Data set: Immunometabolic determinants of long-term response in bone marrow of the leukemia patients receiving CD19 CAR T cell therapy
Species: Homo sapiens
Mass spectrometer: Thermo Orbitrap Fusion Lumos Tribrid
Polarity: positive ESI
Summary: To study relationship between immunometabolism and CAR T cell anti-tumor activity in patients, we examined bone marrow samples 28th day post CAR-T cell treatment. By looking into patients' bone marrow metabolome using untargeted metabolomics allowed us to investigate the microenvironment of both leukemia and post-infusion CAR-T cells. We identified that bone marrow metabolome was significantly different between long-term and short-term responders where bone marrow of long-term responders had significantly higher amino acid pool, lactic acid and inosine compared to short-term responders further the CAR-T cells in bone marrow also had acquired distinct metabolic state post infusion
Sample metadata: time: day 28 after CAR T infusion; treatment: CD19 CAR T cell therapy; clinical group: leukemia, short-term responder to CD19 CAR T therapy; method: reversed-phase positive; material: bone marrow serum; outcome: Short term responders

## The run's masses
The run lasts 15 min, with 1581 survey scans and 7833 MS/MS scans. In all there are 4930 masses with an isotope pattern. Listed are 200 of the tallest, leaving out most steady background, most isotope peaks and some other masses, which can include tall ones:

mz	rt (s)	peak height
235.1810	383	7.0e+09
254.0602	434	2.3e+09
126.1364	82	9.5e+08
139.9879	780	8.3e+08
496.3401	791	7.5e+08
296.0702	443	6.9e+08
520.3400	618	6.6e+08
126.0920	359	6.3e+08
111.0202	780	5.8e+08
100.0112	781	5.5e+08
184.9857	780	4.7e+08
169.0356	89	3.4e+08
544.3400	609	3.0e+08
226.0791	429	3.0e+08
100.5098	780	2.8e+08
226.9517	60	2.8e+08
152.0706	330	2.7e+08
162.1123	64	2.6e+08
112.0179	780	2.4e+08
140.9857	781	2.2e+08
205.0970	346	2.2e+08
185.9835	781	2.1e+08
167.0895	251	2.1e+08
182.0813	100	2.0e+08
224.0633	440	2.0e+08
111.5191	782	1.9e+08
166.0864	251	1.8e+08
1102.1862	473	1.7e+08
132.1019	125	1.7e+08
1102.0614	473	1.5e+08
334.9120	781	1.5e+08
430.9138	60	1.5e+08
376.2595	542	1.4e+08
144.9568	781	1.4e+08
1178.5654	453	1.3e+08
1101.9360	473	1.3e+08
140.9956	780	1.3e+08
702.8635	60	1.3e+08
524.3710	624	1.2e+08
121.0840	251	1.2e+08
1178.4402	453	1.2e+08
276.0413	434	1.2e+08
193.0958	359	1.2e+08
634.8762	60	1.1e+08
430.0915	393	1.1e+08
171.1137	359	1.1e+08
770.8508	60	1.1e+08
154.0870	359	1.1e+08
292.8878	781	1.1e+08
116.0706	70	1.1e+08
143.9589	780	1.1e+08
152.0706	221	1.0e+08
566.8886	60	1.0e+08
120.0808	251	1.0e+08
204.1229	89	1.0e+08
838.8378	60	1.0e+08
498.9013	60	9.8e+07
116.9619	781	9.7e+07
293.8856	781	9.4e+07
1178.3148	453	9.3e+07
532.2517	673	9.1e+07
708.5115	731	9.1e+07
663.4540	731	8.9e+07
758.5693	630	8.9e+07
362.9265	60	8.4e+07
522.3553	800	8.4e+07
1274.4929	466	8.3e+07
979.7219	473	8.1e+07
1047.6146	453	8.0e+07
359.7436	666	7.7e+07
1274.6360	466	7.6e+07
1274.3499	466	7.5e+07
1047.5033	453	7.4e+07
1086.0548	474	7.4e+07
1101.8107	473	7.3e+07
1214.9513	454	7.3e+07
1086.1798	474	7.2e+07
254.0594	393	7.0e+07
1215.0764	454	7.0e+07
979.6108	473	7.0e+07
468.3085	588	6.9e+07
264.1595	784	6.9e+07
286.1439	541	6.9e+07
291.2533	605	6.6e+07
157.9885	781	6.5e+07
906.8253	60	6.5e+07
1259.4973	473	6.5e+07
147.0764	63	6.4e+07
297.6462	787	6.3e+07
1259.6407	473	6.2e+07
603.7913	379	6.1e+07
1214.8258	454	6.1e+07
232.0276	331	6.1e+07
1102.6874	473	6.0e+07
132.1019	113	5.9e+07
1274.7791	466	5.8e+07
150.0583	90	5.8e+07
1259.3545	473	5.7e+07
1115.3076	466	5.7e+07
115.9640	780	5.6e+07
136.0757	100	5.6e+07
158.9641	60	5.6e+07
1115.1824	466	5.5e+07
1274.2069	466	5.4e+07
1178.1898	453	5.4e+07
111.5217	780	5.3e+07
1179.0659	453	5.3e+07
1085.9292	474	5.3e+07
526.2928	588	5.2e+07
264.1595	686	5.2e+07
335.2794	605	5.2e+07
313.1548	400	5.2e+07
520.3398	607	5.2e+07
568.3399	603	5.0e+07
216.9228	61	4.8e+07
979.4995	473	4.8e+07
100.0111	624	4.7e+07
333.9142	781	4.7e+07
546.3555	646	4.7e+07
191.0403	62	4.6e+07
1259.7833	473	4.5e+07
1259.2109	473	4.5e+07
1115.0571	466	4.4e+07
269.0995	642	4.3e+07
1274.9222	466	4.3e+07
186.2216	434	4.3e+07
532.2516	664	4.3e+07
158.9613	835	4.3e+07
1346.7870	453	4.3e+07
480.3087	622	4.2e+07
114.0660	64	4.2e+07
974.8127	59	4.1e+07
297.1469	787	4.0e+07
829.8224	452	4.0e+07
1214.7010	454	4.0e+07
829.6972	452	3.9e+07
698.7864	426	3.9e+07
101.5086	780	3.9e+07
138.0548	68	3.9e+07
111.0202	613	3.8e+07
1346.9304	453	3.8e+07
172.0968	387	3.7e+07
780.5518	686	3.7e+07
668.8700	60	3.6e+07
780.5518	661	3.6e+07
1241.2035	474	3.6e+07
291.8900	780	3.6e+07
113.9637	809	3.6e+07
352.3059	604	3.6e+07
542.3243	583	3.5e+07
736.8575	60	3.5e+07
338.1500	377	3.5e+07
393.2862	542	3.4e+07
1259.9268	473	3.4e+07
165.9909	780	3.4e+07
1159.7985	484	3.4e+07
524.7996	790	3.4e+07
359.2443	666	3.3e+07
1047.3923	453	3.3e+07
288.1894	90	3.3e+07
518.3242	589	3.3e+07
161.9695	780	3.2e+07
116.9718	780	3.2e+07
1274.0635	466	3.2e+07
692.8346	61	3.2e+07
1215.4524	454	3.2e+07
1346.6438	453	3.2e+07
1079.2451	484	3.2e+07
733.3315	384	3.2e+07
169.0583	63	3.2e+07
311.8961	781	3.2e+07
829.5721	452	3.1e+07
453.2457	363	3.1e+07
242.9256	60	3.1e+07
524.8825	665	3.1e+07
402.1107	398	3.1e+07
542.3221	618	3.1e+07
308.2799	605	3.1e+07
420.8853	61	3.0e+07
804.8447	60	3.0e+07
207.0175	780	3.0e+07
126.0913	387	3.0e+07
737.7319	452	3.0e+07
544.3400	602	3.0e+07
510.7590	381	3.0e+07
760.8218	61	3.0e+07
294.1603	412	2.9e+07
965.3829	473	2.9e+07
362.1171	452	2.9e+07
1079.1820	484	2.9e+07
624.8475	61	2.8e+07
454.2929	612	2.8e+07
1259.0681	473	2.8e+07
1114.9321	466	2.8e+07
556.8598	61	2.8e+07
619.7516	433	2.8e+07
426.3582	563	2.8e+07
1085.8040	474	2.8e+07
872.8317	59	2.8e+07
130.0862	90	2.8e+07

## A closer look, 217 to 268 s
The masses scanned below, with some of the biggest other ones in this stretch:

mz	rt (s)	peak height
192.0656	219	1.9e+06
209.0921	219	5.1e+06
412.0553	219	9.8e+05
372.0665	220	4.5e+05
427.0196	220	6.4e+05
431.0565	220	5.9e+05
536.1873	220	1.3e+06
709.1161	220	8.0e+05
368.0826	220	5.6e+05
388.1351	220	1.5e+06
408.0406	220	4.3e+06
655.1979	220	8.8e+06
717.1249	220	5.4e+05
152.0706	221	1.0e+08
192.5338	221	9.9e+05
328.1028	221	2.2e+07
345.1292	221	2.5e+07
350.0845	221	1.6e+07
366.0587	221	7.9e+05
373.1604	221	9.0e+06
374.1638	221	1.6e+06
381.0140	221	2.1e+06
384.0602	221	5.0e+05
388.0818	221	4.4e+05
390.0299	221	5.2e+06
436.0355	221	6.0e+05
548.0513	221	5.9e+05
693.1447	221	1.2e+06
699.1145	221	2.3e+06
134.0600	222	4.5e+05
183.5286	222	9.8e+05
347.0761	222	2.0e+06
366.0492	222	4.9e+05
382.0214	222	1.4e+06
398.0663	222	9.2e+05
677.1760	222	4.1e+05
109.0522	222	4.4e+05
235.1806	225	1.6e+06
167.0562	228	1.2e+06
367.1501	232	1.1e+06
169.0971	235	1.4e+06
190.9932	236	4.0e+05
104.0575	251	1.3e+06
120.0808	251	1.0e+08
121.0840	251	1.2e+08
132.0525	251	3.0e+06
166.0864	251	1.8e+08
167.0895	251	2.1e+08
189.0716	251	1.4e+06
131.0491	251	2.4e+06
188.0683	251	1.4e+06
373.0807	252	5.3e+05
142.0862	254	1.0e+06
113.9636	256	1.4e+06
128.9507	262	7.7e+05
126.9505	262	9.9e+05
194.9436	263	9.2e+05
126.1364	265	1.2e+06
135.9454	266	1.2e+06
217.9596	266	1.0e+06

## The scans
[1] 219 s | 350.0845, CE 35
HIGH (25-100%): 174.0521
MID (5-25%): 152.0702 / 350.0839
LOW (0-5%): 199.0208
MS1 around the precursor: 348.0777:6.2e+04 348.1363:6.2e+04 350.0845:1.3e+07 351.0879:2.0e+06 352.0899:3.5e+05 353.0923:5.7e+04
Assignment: Likely Acetaminophen glucuronide, CC(=O)Nc1ccc(OC2OC(C(=O)O)C(O)C(O)C2O)cc1 or a close isomer (C14H17NO8, [M+Na]+). Estimated probability 0.89.
Assigned peaks:
- 152.0702: C8H10NO2+
- 174.0521: C8H9NNaO2+
- 350.0839: C14H17NNaO8+ (precursor)

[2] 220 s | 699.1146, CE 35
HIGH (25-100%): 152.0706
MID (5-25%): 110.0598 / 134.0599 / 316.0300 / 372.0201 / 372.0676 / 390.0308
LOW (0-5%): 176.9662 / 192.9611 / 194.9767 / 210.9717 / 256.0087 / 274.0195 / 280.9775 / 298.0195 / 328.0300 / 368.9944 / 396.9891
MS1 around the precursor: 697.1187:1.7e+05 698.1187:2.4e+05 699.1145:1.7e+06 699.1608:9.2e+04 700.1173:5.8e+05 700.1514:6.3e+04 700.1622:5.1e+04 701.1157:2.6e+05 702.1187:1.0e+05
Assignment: Low-mass fragments fit 152.0706 C8H10NO2+, 110.0598 C6H8NO+. No confident formula. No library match.

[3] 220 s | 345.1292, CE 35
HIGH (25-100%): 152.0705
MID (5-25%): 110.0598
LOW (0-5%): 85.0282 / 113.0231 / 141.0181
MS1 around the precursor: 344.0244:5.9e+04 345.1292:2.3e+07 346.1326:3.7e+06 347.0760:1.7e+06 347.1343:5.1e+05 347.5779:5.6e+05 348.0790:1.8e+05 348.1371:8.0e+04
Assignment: Elutes with scan 1, and the two masses fit one molecule, C14H17NO8, as [M+Na]+ there and [M+NH4]+ here. Likely Acetaminophen glucuronide, CC(=O)Nc1ccc(OC2OC(C(=O)O)C(O)C(O)C2O)cc1 or a close isomer (C14H17NO8, [M+NH4]+). Estimated probability 0.81.
Assigned peaks:
- 85.0282: C4H5O2+
- 110.0598: C6H8NO+
- 152.0705: C8H10NO2+

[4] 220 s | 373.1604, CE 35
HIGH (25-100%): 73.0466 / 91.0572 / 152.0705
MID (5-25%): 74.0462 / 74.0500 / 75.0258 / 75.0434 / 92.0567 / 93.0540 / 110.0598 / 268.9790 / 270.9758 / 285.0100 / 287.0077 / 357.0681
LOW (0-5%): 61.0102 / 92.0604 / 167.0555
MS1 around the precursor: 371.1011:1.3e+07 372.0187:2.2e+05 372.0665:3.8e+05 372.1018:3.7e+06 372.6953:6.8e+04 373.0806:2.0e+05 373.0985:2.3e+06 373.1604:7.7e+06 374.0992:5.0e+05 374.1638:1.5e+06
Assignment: Reads as metal adduct ion. Estimated probability 0.94.

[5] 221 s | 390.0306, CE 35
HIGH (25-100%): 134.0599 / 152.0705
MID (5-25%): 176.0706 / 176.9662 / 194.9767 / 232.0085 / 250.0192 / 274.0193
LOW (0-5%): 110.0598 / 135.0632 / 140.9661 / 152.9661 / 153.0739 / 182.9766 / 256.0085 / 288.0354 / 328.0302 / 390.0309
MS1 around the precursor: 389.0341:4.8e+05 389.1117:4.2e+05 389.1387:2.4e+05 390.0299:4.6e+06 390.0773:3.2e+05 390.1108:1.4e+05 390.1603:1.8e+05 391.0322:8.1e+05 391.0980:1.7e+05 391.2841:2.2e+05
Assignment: Low-mass fragments fit 152.0705 C8H10NO2+. Candidate ion formulas, none certain: C10H14N3NaO10P+, score 0.49. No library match.

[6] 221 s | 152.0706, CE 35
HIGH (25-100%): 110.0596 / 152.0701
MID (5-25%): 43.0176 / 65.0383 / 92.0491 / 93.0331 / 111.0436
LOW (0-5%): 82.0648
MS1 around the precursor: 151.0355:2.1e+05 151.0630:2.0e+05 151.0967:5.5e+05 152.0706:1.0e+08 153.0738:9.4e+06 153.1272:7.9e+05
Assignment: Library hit: Acetaminophen; C8H9NO2; [M+H]+; O=C(C)Nc1ccc(O)cc1. Ambiguous: 3-Acetamidophenol (CC(=O)Nc1cccc(O)c1) fits too.
Assigned peaks:
- 43.0176: C2H3O+
- 65.0383: C5H5+ loss of C3H5NO2
- 82.0648: C5H8N+ loss of C3H2O2
- 92.0491: C6H6N+ loss of C2H4O2
- 93.0331: C6H5O+ loss of C2H5NO
- 110.0596: C6H8NO+ loss of C2H2O
- 111.0436: C6H7O2+ loss of C2H3N
- 152.0701: C8H10NO2+ (precursor)

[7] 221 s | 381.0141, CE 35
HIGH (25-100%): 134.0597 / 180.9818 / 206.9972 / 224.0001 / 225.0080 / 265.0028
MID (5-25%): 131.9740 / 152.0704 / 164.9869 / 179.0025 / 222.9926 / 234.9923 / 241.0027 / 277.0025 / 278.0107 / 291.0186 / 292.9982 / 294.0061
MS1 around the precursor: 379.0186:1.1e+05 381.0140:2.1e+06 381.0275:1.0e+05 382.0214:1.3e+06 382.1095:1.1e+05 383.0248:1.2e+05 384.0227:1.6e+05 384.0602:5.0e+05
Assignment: Reads as iron adduct ion (FeC14H15NO8+). Estimated probability 0.73.

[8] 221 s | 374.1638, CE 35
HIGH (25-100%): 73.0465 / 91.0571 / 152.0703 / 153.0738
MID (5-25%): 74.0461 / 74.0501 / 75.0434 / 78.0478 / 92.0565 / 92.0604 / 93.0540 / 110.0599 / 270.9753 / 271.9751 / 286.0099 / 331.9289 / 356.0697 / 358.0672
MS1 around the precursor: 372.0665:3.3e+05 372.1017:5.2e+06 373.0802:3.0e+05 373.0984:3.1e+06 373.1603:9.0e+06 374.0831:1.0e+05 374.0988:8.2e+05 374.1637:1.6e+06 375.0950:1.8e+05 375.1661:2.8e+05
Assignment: Low-mass fragments fit 152.0703 C8H10NO2+, 110.0599 C6H8NO+, 93.0540 C3H9O3+, 75.0434 C3H7O2+. No confident formula. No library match.

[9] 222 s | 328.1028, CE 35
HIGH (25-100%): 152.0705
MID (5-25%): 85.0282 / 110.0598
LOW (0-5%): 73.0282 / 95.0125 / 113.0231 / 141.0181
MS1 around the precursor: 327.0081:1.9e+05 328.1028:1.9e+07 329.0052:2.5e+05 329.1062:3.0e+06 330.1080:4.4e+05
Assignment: Appears at about the same time as scan 1, and the two masses fit one molecule, C14H17NO8, as [M+Na]+ there and [M+H]+ here. Neutral formula C14H17NO8 ([M+H]+); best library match Acetaminophen glucuronide, SMILES CC(=O)Nc1ccc(OC2OC(C(=O)O)C(O)C(O)C2O)cc1. A positional isomer or stereoisomer could give the same spectrum.
Assigned peaks:
- 73.0282: C3H5O2+
- 85.0282: C4H5O2+
- 95.0125: C5H3O2+
- 110.0598: C6H8NO+
- 113.0231: C5H5O3+
- 141.0181: C6H5O4+
- 152.0705: C8H10NO2+

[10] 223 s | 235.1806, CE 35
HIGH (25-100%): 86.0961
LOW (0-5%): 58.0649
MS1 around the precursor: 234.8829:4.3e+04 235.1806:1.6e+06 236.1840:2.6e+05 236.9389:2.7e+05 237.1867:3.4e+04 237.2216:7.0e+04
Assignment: Likely formula C14H22N2O ([M+H]+, ion C14H23N2O+). Estimated probability 0.99.
Assigned peaks:
- 86.0961: C5H12N+

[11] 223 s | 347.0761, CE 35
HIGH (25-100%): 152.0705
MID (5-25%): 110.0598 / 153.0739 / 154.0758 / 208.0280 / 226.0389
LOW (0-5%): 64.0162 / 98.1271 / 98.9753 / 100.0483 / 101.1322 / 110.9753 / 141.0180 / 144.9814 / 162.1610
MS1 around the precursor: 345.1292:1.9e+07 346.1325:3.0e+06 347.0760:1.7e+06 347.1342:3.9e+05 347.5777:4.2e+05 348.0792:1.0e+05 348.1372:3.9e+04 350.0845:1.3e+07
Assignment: Low-mass fragments fit 152.0705 C8H10NO2+, 110.0598 C6H8NO+. No confident formula. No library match.

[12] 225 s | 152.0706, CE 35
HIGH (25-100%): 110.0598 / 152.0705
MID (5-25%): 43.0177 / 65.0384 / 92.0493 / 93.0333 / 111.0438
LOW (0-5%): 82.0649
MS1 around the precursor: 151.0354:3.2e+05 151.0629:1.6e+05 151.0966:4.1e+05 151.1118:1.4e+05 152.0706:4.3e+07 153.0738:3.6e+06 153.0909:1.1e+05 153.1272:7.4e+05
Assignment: [M+H]+ of Acetaminophen (C8H9NO2); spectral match. CC(=O)Nc1ccc(O)cc1 The isomer 3-Acetamidophenol (CC(=O)Nc1cccc(O)c1) fits about as well.
Assigned peaks:
- 43.0177: C2H3O+
- 65.0384: C5H5+ loss of C3H5NO2
- 82.0649: C5H8N+ loss of C3H2O2
- 92.0493: C6H6N+ loss of C2H4O2
- 93.0333: C6H5O+ loss of C2H5NO
- 110.0598: C6H8NO+ loss of C2H2O
- 111.0438: C6H7O2+ loss of C2H3N
- 152.0705: C8H10NO2+ (precursor)

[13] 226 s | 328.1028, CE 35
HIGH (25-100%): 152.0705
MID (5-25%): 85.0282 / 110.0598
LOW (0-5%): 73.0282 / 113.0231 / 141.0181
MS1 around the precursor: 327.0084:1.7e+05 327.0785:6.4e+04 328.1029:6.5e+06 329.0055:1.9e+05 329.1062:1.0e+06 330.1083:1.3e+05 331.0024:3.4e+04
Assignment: Comes out with scan 1, and the two masses fit one molecule, C14H17NO8, as [M+Na]+ there and [M+H]+ here. Level 2: Acetaminophen glucuronide | C14H17NO8 | [M+H]+ | CC(=O)Nc1ccc(OC2OC(C(=O)O)C(O)C(O)C2O)cc1 Stereochemistry is not determined.
Assigned peaks:
- 73.0282: C3H5O2+
- 85.0282: C4H5O2+
- 110.0598: C6H8NO+
- 113.0231: C5H5O3+
- 141.0181: C6H5O4+
- 152.0705: C8H10NO2+

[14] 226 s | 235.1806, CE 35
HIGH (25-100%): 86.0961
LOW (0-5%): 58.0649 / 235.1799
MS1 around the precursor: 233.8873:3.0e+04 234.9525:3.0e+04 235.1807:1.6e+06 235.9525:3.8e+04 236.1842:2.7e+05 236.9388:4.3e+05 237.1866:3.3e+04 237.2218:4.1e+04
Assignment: Likely formula C14H22N2O ([M+H]+, ion C14H23N2O+). Estimated probability 0.99.
Assigned peaks:
- 86.0961: C5H12N+
- 235.1799: C14H23N2O+ (precursor)

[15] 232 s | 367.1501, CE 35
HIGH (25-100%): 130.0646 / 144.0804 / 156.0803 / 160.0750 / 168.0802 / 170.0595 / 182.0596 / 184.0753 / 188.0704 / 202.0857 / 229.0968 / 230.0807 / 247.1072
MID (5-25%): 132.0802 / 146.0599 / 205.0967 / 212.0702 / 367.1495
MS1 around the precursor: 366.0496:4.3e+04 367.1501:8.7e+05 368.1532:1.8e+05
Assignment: [M+H]+ of C17H22N2O7. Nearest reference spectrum 1-beta-D-Glucopyranosyl-L-tryptophan, C(c1cn(C2OC(CO)C(O)C(O)C2O)c2ccccc12)C(N)C(=O)O; the fit is partial, so an isomer is as likely.
Assigned peaks:
- 130.0646: C9H8N+
- 132.0802: C9H10N+
- 144.0804: C10H10N+
- 146.0599: C9H8NO+
- 156.0803: C11H10N+
- 160.0750: C10H10NO+
- 168.0802: C12H10N+
- 170.0595: C11H8NO+
- 182.0596: C12H8NO+
- 184.0753: C12H10NO+
- 188.0704: C11H10NO2+
- 202.0857: C12H12NO2+
- 229.0968: C13H13N2O2+
- 230.0807: C13H12NO3+
- 367.1495: C17H23N2O7+ (precursor)

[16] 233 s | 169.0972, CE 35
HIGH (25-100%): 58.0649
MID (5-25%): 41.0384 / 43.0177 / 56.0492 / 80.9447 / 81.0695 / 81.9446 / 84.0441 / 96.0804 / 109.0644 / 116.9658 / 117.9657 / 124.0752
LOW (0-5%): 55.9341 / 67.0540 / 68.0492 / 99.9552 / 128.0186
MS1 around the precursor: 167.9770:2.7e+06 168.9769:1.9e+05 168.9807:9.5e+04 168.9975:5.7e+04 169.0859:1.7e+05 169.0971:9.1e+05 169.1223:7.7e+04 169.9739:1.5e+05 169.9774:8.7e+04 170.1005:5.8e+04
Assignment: Composition C8H13N2O2+; not identified further. Estimated probability 0.93.
Assigned peaks:
- 41.0384: C3H5+
- 43.0177: C2H3O+
- 56.0492: C3H6N+
- 58.0649: C3H8N+
- 81.0695: C6H9+ loss of C2H4N2O2
- 84.0441: C4H6NO+ loss of C4H7NO
- 96.0804: C6H10N+ loss of C2H3NO2
- 109.0644: C7H9O+ loss of CH4N2O
- 124.0752: C7H10NO+ loss of CH3NO

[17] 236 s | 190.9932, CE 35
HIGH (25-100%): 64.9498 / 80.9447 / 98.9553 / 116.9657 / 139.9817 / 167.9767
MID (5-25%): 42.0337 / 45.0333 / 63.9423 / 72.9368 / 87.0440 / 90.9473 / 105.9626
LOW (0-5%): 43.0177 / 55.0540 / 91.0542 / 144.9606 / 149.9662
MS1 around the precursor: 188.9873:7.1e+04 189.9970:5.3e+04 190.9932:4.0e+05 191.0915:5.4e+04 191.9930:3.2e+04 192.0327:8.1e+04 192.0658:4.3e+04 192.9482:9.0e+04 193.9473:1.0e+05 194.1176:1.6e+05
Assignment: Reads as inorganic or metal-containing ion. Estimated probability 0.80.

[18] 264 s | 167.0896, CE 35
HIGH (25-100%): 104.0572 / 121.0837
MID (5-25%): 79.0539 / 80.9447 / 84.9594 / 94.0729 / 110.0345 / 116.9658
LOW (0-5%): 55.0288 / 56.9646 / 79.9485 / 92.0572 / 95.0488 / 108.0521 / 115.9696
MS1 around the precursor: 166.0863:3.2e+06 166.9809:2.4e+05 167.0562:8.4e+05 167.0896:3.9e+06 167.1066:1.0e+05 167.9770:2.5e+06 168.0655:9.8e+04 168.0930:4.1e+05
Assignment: Composition C9H12NO2+; not identified further. What was isolated is the M+1 isotope of that ion.

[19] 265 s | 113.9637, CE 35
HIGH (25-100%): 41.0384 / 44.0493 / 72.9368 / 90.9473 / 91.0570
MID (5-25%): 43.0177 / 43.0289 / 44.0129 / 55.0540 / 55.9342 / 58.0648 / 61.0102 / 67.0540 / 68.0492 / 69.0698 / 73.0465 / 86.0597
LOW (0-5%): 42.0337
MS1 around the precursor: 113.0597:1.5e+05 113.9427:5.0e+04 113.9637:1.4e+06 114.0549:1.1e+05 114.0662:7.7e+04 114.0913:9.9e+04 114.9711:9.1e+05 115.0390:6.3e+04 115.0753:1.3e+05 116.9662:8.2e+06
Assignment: No confident formula. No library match.

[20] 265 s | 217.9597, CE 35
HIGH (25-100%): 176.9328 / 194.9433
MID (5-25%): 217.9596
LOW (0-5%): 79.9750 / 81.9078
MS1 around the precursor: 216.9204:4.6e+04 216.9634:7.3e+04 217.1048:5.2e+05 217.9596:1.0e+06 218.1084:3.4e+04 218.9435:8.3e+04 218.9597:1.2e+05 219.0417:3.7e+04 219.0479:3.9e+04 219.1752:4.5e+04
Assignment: Reads as salt cluster ion (C4H7NO3NaK2+). Estimated probability 0.97.

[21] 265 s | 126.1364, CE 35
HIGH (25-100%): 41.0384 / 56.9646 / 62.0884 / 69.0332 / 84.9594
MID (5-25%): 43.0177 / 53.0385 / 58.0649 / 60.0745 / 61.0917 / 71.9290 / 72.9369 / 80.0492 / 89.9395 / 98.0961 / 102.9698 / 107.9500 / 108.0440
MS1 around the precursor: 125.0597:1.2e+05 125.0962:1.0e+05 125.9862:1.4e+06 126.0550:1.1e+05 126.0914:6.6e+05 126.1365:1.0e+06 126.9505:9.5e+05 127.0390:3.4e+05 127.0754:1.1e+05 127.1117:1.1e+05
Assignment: No confident formula. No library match. The spectrum may be mixed.

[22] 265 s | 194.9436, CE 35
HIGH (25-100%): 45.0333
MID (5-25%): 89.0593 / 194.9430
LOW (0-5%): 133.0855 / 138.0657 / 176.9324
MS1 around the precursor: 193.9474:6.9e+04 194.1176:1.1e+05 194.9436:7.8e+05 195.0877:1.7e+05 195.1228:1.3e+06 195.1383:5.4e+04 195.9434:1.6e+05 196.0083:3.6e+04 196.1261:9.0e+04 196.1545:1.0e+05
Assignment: Candidate ion formulas, none certain: C6H5Cl2OS+, score 0.12. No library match. The spectrum may be mixed.

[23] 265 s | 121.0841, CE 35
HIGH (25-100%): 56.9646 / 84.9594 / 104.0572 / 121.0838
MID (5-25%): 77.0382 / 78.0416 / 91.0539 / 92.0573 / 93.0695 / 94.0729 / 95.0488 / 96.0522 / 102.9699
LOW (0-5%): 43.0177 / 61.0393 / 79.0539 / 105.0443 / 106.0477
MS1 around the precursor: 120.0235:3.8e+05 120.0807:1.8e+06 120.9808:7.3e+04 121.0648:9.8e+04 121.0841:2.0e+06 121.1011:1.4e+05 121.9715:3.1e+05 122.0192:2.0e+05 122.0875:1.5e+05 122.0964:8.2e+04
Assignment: Composition C8H10N+; not identified further. What was isolated is the M+1 isotope of that ion.

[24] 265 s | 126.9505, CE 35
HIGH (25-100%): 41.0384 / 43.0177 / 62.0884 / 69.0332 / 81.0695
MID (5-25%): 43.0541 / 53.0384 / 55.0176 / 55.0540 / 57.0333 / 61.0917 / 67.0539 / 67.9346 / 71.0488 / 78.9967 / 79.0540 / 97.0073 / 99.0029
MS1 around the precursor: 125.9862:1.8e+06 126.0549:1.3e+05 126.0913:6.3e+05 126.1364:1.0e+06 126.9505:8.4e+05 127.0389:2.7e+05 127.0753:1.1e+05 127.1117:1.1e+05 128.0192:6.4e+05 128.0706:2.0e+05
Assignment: No confident formula. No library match.

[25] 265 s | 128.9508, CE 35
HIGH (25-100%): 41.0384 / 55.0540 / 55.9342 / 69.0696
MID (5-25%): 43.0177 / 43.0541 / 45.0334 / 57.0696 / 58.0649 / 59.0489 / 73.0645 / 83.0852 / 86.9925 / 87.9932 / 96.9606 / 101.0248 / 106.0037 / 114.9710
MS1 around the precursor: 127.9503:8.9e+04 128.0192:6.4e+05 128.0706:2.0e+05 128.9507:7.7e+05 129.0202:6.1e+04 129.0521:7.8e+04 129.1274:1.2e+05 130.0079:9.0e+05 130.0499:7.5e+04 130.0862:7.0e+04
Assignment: No confident formula. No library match.

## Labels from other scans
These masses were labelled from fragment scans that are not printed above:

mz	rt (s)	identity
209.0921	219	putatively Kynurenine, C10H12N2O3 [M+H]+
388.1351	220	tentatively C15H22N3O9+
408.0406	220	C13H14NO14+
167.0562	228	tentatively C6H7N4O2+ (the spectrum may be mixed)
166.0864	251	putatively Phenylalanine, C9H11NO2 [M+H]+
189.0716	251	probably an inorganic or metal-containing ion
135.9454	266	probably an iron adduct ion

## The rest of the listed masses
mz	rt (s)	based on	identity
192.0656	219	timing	probably [M+H-NH3]+ of the molecule that gives 209.0921 (putatively Kynurenine)
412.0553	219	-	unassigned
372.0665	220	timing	probably [M+2Na-H]+ of the molecule that gives 345.1292 (likely Acetaminophen glucuronide or an isomer)
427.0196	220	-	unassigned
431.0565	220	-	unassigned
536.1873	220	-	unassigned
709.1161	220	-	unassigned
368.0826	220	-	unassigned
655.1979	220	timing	probably [2M+H]+ of the molecule that gives 345.1292 (likely Acetaminophen glucuronide or an isomer)
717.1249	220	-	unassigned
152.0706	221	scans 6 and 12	putatively Acetaminophen or an isomer, C8H9NO2 [M+H]+
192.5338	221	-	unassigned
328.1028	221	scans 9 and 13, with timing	probably [M+H]+ of the molecule that gives 345.1292 (likely Acetaminophen glucuronide or an isomer)
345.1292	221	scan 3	likely Acetaminophen glucuronide or an isomer, C14H17NO8 [M+NH4]+
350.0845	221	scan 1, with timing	probably [M+Na]+ of the molecule that gives 345.1292 (likely Acetaminophen glucuronide or an isomer)
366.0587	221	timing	probably [M+K]+ of the molecule that gives 345.1292 (likely Acetaminophen glucuronide or an isomer)
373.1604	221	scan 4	probably a metal adduct ion
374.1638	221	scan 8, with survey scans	probably an isotope peak of 373.1604
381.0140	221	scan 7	probably an iron adduct ion
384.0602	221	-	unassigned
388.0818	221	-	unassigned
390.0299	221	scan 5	unassigned
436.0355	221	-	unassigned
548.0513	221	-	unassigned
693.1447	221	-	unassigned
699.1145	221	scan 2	unassigned
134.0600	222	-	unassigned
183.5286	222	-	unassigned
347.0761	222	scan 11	unassigned
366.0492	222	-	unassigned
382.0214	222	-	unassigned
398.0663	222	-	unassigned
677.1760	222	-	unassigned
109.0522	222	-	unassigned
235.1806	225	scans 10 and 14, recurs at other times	probably C14H22N2O [M+H]+ (perhaps background, or a peak's tail)
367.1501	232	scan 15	tentatively 1-beta-D-Glucopyranosyl-L-tryptophan or an isomer, C17H22N2O7 [M+H]+
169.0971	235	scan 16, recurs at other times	C8H13N2O2+ (perhaps background, or a peak's tail)
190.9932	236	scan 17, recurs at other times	probably an inorganic or metal-containing ion (perhaps background, or a peak's tail)
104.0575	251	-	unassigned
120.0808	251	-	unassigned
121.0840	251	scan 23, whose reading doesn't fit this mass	unassigned
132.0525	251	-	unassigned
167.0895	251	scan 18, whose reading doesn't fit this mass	unassigned
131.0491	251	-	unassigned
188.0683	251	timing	probably [M+Na]+ of the molecule that gives 166.0864 (putatively Phenylalanine)
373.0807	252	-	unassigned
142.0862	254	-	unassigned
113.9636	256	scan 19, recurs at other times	unassigned (perhaps background, or a peak's tail)
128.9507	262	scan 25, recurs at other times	unassigned (perhaps background, or a peak's tail)
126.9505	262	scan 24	unassigned
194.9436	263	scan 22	unassigned
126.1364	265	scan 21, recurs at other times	unassigned (perhaps background, or a peak's tail)
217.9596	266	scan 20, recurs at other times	probably a salt cluster ion (perhaps background, or a peak's tail)

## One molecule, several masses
- At 219 s, 2 masses probably come from one molecule, putatively Kynurenine (C10H12N2O3): 209.0921 [M+H]+ and 192.0656 [M+H-NH3]+.
- At 221 s, 6 masses probably come from one molecule, likely Acetaminophen glucuronide or an isomer (C14H17NO8): 345.1292 [M+NH4]+, 328.1028 [M+H]+, 350.0845 [M+Na]+, 366.0587 [M+K]+, 372.0665 [M+2Na-H]+ and 655.1979 [2M+H]+.
- At 251 s, 2 masses probably come from one molecule, putatively Phenylalanine (C9H11NO2): 166.0864 [M+H]+ and 188.0683 [M+Na]+.